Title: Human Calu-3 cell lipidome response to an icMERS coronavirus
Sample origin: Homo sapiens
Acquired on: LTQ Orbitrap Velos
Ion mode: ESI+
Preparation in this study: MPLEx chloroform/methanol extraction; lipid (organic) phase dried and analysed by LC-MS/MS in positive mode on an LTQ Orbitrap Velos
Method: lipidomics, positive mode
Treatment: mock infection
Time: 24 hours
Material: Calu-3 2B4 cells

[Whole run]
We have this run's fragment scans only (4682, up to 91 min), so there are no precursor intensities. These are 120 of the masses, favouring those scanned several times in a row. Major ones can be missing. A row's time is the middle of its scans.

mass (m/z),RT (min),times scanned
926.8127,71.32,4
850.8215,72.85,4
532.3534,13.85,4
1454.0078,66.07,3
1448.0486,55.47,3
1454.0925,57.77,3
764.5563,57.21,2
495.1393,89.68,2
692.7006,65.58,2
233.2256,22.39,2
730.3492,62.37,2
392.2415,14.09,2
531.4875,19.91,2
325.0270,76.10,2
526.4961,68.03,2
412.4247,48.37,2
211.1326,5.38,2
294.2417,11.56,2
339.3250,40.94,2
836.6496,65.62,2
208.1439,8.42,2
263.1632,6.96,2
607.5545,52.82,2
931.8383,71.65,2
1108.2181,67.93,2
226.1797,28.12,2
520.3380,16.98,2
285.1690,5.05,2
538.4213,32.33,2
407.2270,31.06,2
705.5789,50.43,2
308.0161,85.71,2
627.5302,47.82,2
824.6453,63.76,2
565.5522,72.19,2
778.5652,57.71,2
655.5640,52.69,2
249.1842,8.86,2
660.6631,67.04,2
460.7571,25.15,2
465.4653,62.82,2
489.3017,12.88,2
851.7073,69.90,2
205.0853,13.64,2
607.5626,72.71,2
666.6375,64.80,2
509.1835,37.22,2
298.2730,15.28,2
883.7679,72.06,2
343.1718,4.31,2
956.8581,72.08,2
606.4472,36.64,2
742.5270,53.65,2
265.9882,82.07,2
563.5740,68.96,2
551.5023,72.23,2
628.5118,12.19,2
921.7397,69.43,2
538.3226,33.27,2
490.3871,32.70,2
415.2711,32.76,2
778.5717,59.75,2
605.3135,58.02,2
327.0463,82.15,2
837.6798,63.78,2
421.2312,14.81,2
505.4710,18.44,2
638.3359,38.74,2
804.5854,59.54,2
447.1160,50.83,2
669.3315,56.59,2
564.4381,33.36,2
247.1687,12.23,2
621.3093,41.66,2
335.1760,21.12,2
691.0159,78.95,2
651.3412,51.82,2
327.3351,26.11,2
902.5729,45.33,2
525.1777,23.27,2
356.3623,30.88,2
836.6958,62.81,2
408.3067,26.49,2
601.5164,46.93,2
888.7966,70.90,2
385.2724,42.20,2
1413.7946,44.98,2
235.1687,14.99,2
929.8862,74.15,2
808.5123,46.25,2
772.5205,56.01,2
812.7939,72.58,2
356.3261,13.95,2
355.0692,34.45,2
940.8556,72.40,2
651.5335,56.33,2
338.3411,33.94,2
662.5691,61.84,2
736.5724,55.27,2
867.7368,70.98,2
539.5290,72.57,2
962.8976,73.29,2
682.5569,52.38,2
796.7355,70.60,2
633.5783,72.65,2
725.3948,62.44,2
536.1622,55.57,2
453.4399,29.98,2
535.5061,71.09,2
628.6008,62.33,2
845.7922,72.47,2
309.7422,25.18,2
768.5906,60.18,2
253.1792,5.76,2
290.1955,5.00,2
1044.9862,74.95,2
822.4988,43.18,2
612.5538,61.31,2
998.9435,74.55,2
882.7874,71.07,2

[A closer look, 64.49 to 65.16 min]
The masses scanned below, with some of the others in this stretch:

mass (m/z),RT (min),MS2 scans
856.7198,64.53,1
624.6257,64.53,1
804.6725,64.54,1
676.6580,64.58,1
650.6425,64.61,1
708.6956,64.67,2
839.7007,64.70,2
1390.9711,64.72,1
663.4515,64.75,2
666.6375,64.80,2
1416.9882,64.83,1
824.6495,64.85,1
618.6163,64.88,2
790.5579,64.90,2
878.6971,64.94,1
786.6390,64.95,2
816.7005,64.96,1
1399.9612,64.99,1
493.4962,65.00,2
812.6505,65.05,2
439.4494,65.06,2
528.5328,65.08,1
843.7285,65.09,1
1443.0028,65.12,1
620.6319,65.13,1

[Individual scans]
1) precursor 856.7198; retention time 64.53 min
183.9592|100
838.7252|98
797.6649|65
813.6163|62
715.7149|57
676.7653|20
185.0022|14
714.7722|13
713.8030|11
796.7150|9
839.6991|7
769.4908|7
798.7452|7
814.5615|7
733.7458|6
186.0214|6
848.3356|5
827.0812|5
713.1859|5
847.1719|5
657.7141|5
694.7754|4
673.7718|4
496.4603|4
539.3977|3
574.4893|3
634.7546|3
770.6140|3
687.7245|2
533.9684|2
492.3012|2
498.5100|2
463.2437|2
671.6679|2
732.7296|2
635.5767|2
Best ion formula, uncertain: C50H98NO9+. A better scan would help confirm this. Much of the strong signal is not assigned to this ion.

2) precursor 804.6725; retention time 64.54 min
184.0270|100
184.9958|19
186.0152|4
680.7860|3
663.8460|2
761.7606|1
Best ion formula, uncertain: C46H93NO7P+. What was isolated is the M+2 isotope of that ion.

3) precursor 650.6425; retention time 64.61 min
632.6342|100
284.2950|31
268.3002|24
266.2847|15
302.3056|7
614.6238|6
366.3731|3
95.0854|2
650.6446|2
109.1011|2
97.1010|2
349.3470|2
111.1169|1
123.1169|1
Neutral losses: H2O to 632.6342. Fragment formulas: 632.6342 C42H82NO2+, 284.2950 C18H38NO+. Tentatively the lipid Cer 42:1;O2 (C42H83NO3, [M+H]+).

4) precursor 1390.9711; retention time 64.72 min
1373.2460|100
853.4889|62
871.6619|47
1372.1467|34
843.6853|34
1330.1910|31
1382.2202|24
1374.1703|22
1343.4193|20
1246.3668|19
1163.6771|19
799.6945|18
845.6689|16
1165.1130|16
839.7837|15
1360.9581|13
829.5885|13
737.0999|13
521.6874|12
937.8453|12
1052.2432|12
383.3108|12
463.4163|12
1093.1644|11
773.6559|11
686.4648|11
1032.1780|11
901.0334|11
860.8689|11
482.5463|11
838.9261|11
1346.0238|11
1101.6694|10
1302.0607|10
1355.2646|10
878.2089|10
Assigned ions: 871.6619 C46H96O12P+, 463.4163 C30H55O3+. Best ion formula, uncertain: C75H142NO17P2+.

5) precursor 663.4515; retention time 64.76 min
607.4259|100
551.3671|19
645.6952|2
[M+H]+ of C42H63O4P, probably Tris(2,4-di-tert-butylphenyl)phosphate, CC(C)(C)c1ccc(OP(=O)(Oc2ccc(C(C)(C)C)cc2C(C)(C)C)Oc2ccc(C(C)(C)C)cc2C(C)(C)C)c(C(C)(C)C)c1. Likely class: Organic phosphoric acids and derivatives. A better scan would help confirm this.
Ranked candidates for C42H63O4P [M+H]+:
Tris(2,4-di-tert-butylphenyl)phosphate, CC(C)(C)c1ccc(OP(=O)(Oc2ccc(C(C)(C)C)cc2C(C)(C)C)Oc2ccc(C(C)(C)C)cc2C(C)(C)C)c(C(C)(C)C)c1 0.80
tris(3,5-ditert-butylphenyl) phosphate, CC(C)(C)c1cc(OP(=O)(Oc2cc(C(C)(C)C)cc(C(C)(C)C)c2)Oc2cc(C(C)(C)C)cc(C(C)(C)C)c2)cc(C(C)(C)C)c1 0.03
none of these 0.17

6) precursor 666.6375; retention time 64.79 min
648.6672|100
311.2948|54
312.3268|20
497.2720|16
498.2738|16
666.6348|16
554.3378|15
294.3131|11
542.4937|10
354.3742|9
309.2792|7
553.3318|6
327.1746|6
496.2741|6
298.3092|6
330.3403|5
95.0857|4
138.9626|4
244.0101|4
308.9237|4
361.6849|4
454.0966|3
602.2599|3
Assigned ions: 354.3742 C23H48NO+, 312.3268 C20H42NO+, 311.2948 C20H39O2+, 309.2792 C20H37O2+, 95.0857 C7H11+. Best ion formula, uncertain: C42H84NO4+. Much of the strong signal is not assigned to this ion.

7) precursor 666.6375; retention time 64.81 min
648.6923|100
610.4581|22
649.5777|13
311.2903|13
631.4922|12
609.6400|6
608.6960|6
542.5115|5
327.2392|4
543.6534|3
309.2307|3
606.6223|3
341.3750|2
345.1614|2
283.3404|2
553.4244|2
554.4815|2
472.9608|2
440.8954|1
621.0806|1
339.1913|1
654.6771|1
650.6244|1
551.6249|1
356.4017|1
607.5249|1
Best ion formula, uncertain: C42H84NO4+. Much of the strong signal is not assigned to this ion.

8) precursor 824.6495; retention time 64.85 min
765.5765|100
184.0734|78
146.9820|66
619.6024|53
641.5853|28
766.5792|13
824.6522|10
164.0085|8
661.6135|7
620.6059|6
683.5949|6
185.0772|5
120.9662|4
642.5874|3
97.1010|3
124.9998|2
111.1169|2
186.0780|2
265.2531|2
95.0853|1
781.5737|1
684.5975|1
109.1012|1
Assigned ions: 765.5765 C43H83NaO7P+, 164.0085 C2H8NNaO4P+, 146.9820 C2H5NaO4P+. Tentatively the lipid PC O-38:1 (C46H92NO7P, [M+Na]+).

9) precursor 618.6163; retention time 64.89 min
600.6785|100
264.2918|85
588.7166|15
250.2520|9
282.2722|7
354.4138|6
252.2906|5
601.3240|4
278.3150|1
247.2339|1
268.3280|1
Ion formula C41H80NO2+; adduct and structure open. A better scan would help confirm this. Much of the strong signal is not assigned to this ion.

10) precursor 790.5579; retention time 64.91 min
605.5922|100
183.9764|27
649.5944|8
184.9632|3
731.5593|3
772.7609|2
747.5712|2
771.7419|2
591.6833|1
Ion formula C42H81NO10P+; adduct and structure open. A better scan would help confirm this.

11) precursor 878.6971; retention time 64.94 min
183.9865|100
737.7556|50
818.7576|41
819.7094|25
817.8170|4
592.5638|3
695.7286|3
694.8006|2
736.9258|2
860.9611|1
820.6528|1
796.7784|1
Best ion formula, uncertain: C52H97NO7P+. A better scan would help confirm this.

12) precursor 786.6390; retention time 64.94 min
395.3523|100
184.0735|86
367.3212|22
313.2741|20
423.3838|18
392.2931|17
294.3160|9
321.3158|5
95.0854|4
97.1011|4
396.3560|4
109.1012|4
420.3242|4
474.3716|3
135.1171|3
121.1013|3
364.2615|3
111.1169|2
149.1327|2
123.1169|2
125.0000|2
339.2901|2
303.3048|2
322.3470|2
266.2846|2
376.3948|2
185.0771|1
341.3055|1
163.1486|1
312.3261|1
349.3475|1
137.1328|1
Assigned ions: 423.3838 C27H51O3+, 395.3523 C25H47O3+, 392.2931 C20H43NO4P+, 367.3212 C23H43O3+, 313.2741 C19H37O3+, 184.0735 C5H15NO4P+. Tentatively the lipid PE O-40:2 (C45H88NO7P, [M+H]+).

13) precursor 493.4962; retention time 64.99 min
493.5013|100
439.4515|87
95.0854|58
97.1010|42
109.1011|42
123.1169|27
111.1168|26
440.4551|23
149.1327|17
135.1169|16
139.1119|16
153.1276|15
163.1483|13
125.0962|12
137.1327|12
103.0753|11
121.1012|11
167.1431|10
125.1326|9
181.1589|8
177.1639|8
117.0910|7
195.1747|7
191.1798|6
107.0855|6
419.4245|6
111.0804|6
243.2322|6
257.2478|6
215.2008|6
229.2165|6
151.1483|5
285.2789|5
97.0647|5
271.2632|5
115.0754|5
Tentative formulas, best first: C33H65O2+, score 0.87. If C33H65O2+: fragments: 439.4515 C29H59O2+, 97.1010 C7H13+, 95.0854 C7H11+.

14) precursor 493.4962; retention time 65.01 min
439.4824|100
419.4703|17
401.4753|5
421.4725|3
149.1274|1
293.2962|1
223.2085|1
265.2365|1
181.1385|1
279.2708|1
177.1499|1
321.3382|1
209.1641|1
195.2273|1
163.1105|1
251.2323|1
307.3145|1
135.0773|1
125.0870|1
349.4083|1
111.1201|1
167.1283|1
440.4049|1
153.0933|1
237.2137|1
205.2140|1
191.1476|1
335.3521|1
Best ion formula, uncertain: C33H65O2+. A better scan would help confirm this. Much of the strong signal is not assigned to this ion.

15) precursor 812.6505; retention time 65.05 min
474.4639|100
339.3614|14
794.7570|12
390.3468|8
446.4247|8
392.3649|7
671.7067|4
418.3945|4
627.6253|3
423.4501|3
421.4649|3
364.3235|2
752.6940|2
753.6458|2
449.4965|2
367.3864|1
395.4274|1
Ion formula C47H91NO7P+; adduct and structure open. A better scan would help confirm this.

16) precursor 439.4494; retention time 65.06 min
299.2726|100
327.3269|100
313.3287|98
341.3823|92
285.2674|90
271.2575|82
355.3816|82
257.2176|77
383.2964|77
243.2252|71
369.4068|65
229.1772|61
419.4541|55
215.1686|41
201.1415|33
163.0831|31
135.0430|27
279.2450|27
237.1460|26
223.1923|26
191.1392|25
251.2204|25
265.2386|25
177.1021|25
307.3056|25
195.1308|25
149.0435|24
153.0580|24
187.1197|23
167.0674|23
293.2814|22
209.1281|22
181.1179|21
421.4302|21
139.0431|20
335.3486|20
Best ion formula, uncertain: C29H59O2+. Much of the strong signal is not assigned to this ion.

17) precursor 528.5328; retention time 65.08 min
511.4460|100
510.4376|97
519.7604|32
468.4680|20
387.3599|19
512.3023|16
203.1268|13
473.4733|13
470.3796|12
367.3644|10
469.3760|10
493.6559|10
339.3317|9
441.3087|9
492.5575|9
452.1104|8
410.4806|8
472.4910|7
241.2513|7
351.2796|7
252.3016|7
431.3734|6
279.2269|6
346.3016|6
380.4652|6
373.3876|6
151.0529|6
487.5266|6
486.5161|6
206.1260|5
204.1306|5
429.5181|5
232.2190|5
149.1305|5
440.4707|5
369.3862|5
Best ion formula, uncertain: C33H70NO3+. A better scan would help confirm this.

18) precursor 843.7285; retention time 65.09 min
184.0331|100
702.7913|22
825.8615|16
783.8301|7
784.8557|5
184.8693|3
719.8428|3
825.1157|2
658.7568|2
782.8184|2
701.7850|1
Best ion formula, uncertain: C49H100N2O6P+. A better scan would help confirm this. Much of the strong signal is not assigned to this ion.

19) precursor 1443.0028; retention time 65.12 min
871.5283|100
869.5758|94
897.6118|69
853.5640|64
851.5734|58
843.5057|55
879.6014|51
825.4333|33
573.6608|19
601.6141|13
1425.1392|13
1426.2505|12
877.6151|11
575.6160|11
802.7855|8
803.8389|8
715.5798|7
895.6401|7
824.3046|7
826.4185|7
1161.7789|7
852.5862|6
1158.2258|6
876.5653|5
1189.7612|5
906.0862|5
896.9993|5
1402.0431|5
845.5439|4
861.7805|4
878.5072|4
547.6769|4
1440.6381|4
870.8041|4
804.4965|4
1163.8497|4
Best ion formula, uncertain: C79H146NO17P2+. A better scan would help confirm this. Much of the strong signal is not assigned to this ion.

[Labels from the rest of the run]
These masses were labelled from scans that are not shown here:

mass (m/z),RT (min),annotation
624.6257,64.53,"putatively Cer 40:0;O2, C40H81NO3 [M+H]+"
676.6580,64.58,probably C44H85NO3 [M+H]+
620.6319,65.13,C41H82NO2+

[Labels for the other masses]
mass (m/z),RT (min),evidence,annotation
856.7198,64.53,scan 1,tentatively C50H98NO9+ (the spectrum may be mixed)
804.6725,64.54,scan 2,perhaps an isotope peak of C46H93NO7P+
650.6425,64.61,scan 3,"tentatively Cer 42:1;O2, C42H83NO3 [M+H]+"
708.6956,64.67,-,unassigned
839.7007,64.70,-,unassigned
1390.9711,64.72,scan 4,tentatively C75H142NO17P2+
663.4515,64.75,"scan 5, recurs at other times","likely Tris(2,4-di-tert-butylphenyl)phosphate, C42H63O4P [M+H]+, usually a lab contaminant (perhaps background, or a peak's tail)"
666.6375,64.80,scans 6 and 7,tentatively C42H84NO4+ (the spectrum may be mixed)
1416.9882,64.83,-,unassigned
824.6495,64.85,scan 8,"tentatively PC O-38:1, C46H92NO7P [M+Na]+"
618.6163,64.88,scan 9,probably C41H80NO2+ (the spectrum may be mixed)
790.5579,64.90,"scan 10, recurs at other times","probably C42H81NO10P+ (perhaps background, or a peak's tail)"
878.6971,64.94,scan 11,tentatively C52H97NO7P+
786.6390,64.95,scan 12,"tentatively PE O-40:2, C45H88NO7P [M+H]+"
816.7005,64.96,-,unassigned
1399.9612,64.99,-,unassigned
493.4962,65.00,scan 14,tentatively C33H65O2+ (the spectrum may be mixed)
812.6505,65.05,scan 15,probably C47H91NO7P+
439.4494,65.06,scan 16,tentatively C29H59O2+ (the spectrum may be mixed)
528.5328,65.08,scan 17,tentatively C33H70NO3+
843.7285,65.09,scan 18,tentatively C49H100N2O6P+ (the spectrum may be mixed)
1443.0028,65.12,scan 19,tentatively C79H146NO17P2+ (the spectrum may be mixed)